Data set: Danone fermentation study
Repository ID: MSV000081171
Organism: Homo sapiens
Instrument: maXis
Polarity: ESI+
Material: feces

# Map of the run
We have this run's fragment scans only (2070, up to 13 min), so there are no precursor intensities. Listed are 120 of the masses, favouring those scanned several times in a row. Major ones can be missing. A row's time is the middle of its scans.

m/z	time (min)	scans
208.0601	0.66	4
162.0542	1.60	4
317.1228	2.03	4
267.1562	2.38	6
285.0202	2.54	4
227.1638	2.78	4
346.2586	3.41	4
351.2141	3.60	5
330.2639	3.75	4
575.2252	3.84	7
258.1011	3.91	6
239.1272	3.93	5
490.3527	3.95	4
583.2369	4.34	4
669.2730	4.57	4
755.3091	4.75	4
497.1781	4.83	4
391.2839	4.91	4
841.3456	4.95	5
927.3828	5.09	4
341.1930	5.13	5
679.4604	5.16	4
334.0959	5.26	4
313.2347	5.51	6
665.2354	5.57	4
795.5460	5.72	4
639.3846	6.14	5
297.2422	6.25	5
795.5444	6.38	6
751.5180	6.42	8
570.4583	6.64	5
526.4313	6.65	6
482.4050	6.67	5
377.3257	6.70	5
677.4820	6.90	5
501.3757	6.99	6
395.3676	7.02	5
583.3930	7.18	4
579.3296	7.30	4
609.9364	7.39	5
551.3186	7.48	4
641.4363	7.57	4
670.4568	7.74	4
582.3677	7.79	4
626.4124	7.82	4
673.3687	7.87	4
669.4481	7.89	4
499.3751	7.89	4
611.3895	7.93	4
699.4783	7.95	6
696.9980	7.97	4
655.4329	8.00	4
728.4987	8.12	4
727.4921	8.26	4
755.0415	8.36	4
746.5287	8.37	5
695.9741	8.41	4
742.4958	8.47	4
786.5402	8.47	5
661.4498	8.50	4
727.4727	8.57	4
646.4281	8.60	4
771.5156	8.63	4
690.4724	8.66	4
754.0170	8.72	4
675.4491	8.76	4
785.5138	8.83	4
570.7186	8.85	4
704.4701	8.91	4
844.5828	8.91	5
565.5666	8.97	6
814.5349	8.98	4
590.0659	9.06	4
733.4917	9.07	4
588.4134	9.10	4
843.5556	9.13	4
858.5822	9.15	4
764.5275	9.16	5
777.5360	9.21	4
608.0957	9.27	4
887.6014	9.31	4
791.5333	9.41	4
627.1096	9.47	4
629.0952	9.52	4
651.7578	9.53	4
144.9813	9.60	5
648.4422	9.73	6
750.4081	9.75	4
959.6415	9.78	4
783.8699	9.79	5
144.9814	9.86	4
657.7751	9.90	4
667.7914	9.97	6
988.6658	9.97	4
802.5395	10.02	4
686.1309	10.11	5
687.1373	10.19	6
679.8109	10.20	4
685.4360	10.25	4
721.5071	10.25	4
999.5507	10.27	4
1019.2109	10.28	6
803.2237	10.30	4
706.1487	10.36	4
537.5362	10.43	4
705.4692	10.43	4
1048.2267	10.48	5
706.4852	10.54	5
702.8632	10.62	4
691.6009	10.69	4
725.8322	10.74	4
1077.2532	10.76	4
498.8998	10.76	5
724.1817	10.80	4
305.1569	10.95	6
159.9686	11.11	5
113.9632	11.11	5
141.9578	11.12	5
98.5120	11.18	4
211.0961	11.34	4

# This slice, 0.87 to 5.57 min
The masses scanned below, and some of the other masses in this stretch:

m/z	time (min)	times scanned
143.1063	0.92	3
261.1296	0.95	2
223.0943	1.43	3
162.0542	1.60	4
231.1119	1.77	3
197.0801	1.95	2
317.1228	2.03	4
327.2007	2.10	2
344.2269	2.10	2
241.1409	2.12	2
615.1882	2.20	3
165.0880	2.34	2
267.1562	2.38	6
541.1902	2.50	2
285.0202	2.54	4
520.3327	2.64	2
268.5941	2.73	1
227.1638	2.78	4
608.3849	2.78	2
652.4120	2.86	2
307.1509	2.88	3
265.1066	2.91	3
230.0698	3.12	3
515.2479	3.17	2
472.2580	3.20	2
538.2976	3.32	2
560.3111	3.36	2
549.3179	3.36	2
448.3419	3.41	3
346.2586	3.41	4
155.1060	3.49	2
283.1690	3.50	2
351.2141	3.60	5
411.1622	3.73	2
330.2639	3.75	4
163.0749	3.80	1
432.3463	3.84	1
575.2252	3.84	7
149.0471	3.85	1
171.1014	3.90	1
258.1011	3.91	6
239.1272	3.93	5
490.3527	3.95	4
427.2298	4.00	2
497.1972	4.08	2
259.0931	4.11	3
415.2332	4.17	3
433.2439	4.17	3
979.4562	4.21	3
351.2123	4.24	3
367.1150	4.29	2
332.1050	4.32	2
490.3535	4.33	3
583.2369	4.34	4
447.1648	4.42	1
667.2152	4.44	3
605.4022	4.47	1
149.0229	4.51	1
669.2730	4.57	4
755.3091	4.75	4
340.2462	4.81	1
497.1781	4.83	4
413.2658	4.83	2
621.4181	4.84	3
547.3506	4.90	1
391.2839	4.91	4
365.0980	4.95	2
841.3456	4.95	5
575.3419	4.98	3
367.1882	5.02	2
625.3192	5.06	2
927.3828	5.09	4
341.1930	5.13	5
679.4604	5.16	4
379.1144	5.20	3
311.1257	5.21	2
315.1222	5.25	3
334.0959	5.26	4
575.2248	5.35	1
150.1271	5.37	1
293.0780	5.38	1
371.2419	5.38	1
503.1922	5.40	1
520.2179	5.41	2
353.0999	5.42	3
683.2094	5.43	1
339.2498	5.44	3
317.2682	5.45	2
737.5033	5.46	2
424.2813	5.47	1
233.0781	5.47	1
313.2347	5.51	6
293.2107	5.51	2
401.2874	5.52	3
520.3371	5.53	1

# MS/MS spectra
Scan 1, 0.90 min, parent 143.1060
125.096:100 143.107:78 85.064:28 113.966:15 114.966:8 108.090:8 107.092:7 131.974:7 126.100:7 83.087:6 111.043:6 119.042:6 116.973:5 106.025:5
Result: Ion formula C8H15O2+; adduct and structure open. Estimated probability 0.92.
Ranked candidates for C8H14O2 [M+H]+:
  0.07 gamma-Octanolactone, CCCCC1CCC(=O)O1
  0.07 CCCC1CCCC(=O)O1
  0.86 other
Peak formulas, by exact mass:
  143.107: C8H15O2+ precursor
  125.096: C8H13O+
  85.064: C5H9O+

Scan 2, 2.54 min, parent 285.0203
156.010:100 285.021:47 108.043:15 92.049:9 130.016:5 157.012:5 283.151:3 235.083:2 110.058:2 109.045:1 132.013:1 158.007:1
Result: [M+H]+, C10H9ClN4O2S, Nc1ccc(S(=O)(=O)Nc2ccc(Cl)nn2)cc1, Sulfachloropyridazine [level 2] Ambiguous: Sulfaclozine (Nc1ccc(S(=O)(=O)Nc2cncc(Cl)n2)cc1) fits too. Class: Benzenoids > Benzene and substituted derivatives.
Peak formulas, by exact mass:
  285.021: C10H10ClN4O2S+ precursor
  156.010: C6H6NO2S+
  130.016: C4H5ClN3+
  92.049: C6H6N+

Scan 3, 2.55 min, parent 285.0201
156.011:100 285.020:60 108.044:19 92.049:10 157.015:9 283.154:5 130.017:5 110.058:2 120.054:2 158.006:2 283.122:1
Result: C10H9ClN4O2S, seen as [M+H]+. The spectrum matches Sulfachloropyridazine, Nc1ccc(S(=O)(=O)Nc2ccc(Cl)nn2)cc1 (MSI level 2). The isomer Sulfaclozine (Nc1ccc(S(=O)(=O)Nc2cncc(Cl)n2)cc1) fits about as well. (Benzene and substituted derivatives).
Peak formulas, by exact mass:
  285.020: C10H10ClN4O2S+ precursor
  156.011: C6H6NO2S+
  130.017: C4H5ClN3+
  108.044: C6H6NO+
  92.049: C6H6N+

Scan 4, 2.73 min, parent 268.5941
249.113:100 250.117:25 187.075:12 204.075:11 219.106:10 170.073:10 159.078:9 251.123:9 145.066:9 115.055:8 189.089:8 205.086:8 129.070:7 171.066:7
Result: Formula: undetermined. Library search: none.

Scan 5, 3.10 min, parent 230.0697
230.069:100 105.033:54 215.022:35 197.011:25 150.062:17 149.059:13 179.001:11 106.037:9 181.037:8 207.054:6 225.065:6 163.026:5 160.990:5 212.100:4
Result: Formula: undetermined. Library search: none.

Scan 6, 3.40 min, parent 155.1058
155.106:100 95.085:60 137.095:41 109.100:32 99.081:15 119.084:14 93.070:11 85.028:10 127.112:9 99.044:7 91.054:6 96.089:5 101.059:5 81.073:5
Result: Ion formula C9H15O2+; adduct and structure open. Estimated probability 1.00.
Peak formulas, by exact mass:
  155.106: C9H15O2+ precursor
  137.095: C9H13O+
  127.112: C8H15O+
  109.100: C8H13+
  101.059: C5H9O2+
  99.081: C6H11O+
  99.044: C5H7O2+
  95.085: C7H11+
  93.070: C7H9+
  91.054: C7H7+
  85.028: C4H5O2+

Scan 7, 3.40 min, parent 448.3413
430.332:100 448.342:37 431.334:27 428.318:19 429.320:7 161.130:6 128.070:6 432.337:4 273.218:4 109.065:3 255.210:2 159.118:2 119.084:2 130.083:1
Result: Ion formula C27H46NO4+; adduct and structure open. Estimated probability 1.00. Class: Steroids and steroid derivatives.
Peak formulas, by exact mass:
  448.342: C27H46NO4+ precursor
  430.332: C27H44NO3+
  128.070: C6H10NO2+

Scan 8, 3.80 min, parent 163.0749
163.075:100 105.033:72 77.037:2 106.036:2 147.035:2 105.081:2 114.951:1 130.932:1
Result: Ion formula C10H11O2+; adduct and structure open. Possibly formed in the source. Estimated probability 1.00.
Peak formulas, by exact mass:
  163.075: C10H11O2+ precursor
  105.033: C7H5O+

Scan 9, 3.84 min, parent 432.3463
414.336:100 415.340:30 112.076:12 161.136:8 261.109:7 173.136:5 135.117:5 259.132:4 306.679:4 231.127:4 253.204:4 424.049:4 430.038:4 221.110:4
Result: Ion formula C27H46NO3+; adduct and structure open. Estimated probability 0.99.
Peak formulas, by exact mass:
  414.336: C27H44NO2+
  135.117: C10H15+
  112.076: C6H10NO+

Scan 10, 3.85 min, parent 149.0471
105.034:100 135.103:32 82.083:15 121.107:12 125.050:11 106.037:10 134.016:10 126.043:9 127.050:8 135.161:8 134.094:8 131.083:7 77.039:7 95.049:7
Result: Fragments with one fitting formula: 77.039 C6H5+. Formula: undetermined. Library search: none.

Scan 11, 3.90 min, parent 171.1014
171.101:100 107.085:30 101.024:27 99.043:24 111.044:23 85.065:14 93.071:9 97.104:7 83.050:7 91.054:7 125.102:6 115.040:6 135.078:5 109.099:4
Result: C9H15O3+; most likely C9H14O3 as [M+H]+. No structure assigned. Estimated probability 0.91.
Peak formulas, by exact mass:
  171.101: C9H15O3+ precursor
  111.044: C6H7O2+
  107.085: C8H11+
  101.024: C4H5O3+
  99.043: C5H7O2+
  93.071: C7H9+
  91.054: C7H7+
  85.065: C5H9O+
  83.050: C5H7O+

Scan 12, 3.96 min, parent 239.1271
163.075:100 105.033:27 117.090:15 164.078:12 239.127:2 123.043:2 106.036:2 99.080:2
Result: C13H19O4+; most likely C13H18O4 as [M+H]+. No structure assigned. Estimated probability 1.00. Class: Benzene and substituted derivatives.
Peak formulas, by exact mass:
  239.127: C13H19O4+ precursor
  163.075: C10H11O2+
  117.090: C6H13O2+
  105.033: C7H5O+

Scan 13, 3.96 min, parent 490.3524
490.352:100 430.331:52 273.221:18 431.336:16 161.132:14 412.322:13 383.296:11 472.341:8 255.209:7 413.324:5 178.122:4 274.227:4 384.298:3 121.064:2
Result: C29H48NO5+; most likely C29H47NO5 as [M+H]+. No structure assigned. Estimated probability 0.94. Class: Steroids and steroid derivatives.
Ranked candidates for C29H47NO5 [M+H]+:
  0.15 CC(=O)OC1CC(CO)CNC12OC1CC3C4CCC5CC(O)CCC5(C)C4CCC3(C)C1C2C (in silico)
  0.03 CC(=O)OC1CCC2(C)C(CCC3C2CCC2(C)C3CC3OC4(NCC(CO)CC4O)C(C)C32)C1 (in silico)
  0.82 other
Peak formulas, by exact mass:
  490.352: C29H48NO5+ precursor
  472.341: C29H46NO4+
  430.331: C27H44NO3+
  412.322: C27H42NO2+
  273.221: C19H29O+
  178.122: C11H16NO+
  161.132: C12H17+
  121.064: C8H9O+

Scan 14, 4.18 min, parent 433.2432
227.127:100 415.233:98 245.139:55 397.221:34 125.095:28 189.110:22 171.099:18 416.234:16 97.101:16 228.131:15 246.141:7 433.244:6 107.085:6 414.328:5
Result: Tentative composition C21H37O9+.
Peak formulas, by exact mass:
  433.244: C21H37O9+ precursor
  415.233: C21H35O8+
  397.221: C21H33O7+
  245.139: C12H21O5+
  227.127: C12H19O4+
  125.095: C8H13O+
  107.085: C8H11+
  97.101: C7H13+

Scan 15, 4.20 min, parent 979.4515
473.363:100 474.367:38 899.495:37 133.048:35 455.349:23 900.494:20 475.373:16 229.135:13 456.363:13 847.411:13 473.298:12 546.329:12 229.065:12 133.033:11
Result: C46H75O20S+; most likely C46H74O20S as [M+H]+. No structure assigned. Estimated probability 0.91. Class: Prenol lipids. This scan alone may not settle the call.
Peak formulas, by exact mass:
  899.495: C46H75O17+
  455.349: C30H47O3+
  229.065: C17H9O+
  133.048: C5H9O4+

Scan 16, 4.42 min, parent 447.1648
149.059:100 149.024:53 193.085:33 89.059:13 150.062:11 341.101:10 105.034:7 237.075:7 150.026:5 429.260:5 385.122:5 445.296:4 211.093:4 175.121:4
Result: C23H27O9+; most likely C23H26O9 as [M+H]+. No structure assigned. Estimated probability 0.92. Class: Benzene and substituted derivatives.
Ranked candidates for C23H26O9 [M+H]+:
  0.22 O=C(OCCOCCOC(=O)c1ccccc1C(=O)OCCOCCO)c1ccccc1 (in silico)
  0.78 other
Peak formulas, by exact mass:
  341.101: C19H17O6+
  237.075: C12H13O5+
  193.085: C11H13O3+
  149.059: C9H9O2+
  149.024: C8H5O3+
  105.034: C7H5O+
  89.059: C4H9O2+

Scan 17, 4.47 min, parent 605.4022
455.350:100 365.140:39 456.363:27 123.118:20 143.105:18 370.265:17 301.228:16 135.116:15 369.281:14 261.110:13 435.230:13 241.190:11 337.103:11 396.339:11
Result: Ion formula C35H57O8+; adduct and structure open. This scan alone may not settle the call.

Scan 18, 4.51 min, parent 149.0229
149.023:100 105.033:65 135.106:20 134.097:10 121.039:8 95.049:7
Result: Ion formula C8H5O3+; adduct and structure open. Estimated probability 0.90.
Peak formulas, by exact mass:
  149.023: C8H5O3+ precursor
  105.033: C7H5O+

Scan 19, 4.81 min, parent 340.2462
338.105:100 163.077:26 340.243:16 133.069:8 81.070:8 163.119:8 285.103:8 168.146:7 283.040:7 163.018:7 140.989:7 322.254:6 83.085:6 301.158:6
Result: Fragments with one fitting formula: 83.085 C6H11+, 81.070 C6H9+. Formula: undetermined. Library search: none.

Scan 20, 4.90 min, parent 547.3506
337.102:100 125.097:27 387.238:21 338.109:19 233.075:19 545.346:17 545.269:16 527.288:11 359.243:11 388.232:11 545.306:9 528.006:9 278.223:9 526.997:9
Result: Tentative composition C28H51O10+. This scan alone may not settle the call. Much of the strong signal is not assigned to this ion.

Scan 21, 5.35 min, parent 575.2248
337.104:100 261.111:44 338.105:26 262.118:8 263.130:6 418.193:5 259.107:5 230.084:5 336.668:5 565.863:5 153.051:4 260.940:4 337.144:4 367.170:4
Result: Tentative composition C31H36NaO9+. Estimated probability 0.60.
Peak formulas, by exact mass:
  337.104: C18H18NaO5+
  153.051: C6H10NaO3+

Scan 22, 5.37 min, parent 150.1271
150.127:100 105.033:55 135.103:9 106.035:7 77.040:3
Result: Tentative composition C10H16N+. This scan alone may not settle the call.

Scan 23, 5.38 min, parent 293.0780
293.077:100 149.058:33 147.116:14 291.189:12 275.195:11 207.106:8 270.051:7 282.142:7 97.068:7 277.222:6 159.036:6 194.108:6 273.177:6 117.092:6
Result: Tentative composition C16H14NaO4+. This scan alone may not settle the call.

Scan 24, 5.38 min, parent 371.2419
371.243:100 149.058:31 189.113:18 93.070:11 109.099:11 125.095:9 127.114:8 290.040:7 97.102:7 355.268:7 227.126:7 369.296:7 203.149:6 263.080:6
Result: Tentative composition C20H35O6+. This scan alone may not settle the call.

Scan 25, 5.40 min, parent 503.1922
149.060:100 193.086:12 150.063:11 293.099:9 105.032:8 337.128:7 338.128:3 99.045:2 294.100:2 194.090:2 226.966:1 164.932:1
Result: C26H31O10+; most likely C26H30O10 as [M+H]+. No structure assigned. Estimated probability 0.99. Class: Benzene and substituted derivatives.
Ranked candidates for C26H30O10 [M+H]+:
  0.22 O=C(CCC(=O)OCCOCCOC(=O)c1ccccc1)OCCOCCOC(=O)c1ccccc1 (in silico)
  0.78 other
Peak formulas, by exact mass:
  337.128: C17H21O7+
  193.086: C11H13O3+
  149.060: C9H9O2+

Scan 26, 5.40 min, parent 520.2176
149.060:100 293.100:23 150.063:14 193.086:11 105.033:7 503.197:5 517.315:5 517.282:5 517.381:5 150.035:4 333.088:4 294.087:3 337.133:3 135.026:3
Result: Elutes with scan 25, and the two masses fit one molecule, C26H30O10, as [M+H]+ there and [M+NH4]+ here. So this ion is probably C26H34NO10+.
Ranked candidates for C26H30O10 [M+NH4]+:
  0.23 O=C(CCC(=O)OCCOCCOC(=O)c1ccccc1)OCCOCCOC(=O)c1ccccc1 (in silico)
  0.77 other
Peak formulas, by exact mass:
  293.100: C15H17O6+
  193.086: C11H13O3+
  149.060: C9H9O2+
  105.033: C7H5O+

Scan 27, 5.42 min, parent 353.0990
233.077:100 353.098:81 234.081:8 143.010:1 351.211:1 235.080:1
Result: Tentative composition C18H18NaO6+. Estimated probability 0.59.
Ranked candidates for C18H18O6 [M+Na]+:
  0.13 O=C(OCCOCCOC(=O)c1ccccc1O)c1ccccc1 (in silico)
  0.87 other
Peak formulas, by exact mass:
  353.098: C18H18NaO6+ precursor
  233.077: C11H14NaO4+

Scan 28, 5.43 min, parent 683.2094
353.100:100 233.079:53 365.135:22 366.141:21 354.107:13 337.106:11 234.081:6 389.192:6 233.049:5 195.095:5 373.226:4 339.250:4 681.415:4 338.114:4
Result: Tentative composition C36H36NaO12+. This scan alone may not settle the call. Estimated probability 0.81.
Peak formulas, by exact mass:
  366.141: C29H18+•
  365.135: C20H22NaO5+
  337.106: C20H17O5+
  233.079: C11H14NaO4+

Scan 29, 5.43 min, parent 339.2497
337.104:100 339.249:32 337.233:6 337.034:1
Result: Tentative composition C18H36NaO4+. Much of the strong signal is not assigned to this ion.

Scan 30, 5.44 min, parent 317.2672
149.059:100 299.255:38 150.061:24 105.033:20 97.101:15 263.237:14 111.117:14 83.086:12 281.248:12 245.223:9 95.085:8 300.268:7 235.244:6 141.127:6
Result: C18H37O4+; most likely C18H36O4 as [M+H]+. No structure assigned.

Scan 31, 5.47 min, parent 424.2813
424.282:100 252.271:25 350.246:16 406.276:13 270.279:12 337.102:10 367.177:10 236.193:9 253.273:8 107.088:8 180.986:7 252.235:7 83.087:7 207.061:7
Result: Tentative composition C20H43NO6P+. This scan alone may not settle the call.

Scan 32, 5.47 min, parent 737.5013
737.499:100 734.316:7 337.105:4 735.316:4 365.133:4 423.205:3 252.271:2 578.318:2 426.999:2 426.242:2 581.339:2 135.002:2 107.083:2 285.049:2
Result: Ion formula C36H74NaO13+; adduct and structure open. Another ion of the same compound would help confirm this.

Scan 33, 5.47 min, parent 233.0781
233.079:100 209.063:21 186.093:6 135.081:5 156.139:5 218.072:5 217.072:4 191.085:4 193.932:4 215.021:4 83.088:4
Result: Tentative composition C11H14NaO4+. This scan alone may not settle the call.

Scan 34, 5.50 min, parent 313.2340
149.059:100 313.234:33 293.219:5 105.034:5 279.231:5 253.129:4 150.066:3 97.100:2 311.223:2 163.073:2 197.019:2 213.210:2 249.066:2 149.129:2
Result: Tentative composition C16H34NaO4+. Another ion of the same compound would help confirm this.

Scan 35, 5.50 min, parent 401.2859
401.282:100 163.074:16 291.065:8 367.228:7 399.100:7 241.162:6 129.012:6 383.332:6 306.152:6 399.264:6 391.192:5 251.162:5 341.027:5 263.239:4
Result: Formula: undetermined. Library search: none.

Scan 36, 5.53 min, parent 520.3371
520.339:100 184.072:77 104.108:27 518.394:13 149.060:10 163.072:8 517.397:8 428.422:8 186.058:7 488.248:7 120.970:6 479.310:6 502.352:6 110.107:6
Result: [M+H]+ of LPC 18:2, C26H50NO7P (rule-based lipid annotation).
Peak formulas, by exact mass:
  520.339: C26H51NO7P+ precursor
  479.310: C24H48O7P+
  184.072: C5H15NO4P+
  149.060: C9H9O2+
  104.108: C5H14NO+

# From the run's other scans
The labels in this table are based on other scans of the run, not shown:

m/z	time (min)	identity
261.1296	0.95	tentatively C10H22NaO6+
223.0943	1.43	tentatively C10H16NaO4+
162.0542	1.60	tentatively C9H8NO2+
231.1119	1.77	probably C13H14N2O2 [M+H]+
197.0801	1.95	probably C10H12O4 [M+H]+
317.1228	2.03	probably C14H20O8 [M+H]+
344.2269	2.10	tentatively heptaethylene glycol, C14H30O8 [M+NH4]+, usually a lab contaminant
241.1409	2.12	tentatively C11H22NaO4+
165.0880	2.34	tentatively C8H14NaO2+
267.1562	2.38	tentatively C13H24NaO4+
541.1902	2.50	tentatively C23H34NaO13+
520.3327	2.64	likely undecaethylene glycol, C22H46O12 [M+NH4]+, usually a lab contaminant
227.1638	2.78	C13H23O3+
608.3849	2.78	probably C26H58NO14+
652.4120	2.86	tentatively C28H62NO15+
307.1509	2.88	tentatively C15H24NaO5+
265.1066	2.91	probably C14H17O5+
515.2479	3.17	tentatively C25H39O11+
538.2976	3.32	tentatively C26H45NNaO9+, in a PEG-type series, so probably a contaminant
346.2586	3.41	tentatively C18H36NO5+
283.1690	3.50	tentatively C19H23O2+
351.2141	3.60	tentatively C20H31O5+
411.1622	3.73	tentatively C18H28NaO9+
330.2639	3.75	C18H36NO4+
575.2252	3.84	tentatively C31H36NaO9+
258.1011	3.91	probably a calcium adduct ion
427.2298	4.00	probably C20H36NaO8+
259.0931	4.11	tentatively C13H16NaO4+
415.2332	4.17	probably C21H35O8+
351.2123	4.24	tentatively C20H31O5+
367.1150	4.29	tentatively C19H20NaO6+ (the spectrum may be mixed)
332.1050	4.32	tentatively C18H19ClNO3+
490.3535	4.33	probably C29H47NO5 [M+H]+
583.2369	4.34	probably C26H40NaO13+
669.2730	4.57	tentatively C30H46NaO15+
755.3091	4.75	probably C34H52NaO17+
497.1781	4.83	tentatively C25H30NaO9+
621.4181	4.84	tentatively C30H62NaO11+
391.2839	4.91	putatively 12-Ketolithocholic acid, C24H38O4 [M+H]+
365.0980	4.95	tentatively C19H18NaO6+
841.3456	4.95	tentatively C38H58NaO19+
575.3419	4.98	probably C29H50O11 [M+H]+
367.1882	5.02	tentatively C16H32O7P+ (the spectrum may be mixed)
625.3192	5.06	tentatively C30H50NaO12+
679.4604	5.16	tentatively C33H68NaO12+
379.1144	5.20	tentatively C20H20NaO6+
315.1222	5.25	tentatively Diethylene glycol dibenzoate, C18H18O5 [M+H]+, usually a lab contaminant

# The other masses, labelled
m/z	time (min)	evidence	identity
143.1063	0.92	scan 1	C8H15O2+
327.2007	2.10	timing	probably [M+H]+ of the molecule that gives 344.2269 (tentatively heptaethylene glycol), usually a lab contaminant
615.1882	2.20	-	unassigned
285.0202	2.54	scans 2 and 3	putatively Sulfachloropyridazine or an isomer, C10H9ClN4O2S [M+H]+, often an added standard
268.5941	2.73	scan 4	unassigned
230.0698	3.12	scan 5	unassigned
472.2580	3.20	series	probably an ethoxylated polymer, one of a series 44.026 Da apart in neutral mass
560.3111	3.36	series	probably an ethoxylated polymer, one of a series 44.026 Da apart in neutral mass
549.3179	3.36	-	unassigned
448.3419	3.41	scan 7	C27H46NO4+
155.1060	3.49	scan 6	C9H15O2+
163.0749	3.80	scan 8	C10H11O2+
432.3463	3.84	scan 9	C27H46NO3+
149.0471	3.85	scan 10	unassigned
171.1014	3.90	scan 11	probably C9H14O3 [M+H]+
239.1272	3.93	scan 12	probably C13H18O4 [M+H]+
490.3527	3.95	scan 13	probably C29H47NO5 [M+H]+
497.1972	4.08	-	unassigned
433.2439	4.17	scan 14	tentatively C21H37O9+
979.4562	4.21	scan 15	probably C46H74O20S [M+H]+
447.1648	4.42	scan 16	probably C23H26O9 [M+H]+
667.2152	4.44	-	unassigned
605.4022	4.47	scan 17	probably C35H57O8+
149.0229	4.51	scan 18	C8H5O3+
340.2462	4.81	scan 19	unassigned
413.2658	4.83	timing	probably [M+Na]+ of the molecule that gives 391.2839 (putatively 12-Ketolithocholic acid)
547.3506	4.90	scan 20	tentatively C28H51O10+ (the spectrum may be mixed)
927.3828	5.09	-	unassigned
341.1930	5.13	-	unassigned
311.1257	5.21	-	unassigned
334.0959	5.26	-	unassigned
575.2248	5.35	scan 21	tentatively C31H36NaO9+
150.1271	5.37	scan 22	tentatively C10H16N+
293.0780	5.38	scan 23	tentatively C16H14NaO4+
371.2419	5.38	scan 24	tentatively C20H35O6+
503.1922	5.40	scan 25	probably C26H30O10 [M+H]+
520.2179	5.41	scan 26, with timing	probably [M+NH4]+ of the molecule that gives 503.1922 (C26H30O10)
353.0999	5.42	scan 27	tentatively C18H18NaO6+
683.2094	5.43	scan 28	tentatively C36H36NaO12+
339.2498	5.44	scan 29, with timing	probably [M+Na]+ of the molecule that gives 317.2682 (C18H36O4)
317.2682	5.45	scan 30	probably C18H36O4 [M+H]+
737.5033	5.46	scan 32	probably C36H74NaO13+
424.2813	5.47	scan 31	tentatively C20H43NO6P+
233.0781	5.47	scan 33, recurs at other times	tentatively C11H14NaO4+ (perhaps background, or a peak's tail)
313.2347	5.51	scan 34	tentatively C16H34NaO4+
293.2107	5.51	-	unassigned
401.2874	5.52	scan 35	unassigned
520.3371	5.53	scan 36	LPC 18:2, C26H50NO7P [M+H]+

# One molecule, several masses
- At 2.10 min, 2 masses probably come from one molecule, tentatively heptaethylene glycol (C14H30O8), usually a lab contaminant: 344.2269 [M+NH4]+ and 327.2007 [M+H]+.
- At 4.91 min, 2 masses probably come from one molecule, putatively 12-Ketolithocholic acid (C24H38O4): 391.2839 [M+H]+ and 413.2658 [M+Na]+.
- At 5.40 min, 2 masses probably come from one molecule, C26H30O10: 503.1922 [M+H]+ and 520.2179 [M+NH4]+.
- At 5.45 min, 2 masses probably come from one molecule, C18H36O4: 317.2682 [M+H]+ and 339.2498 [M+Na]+.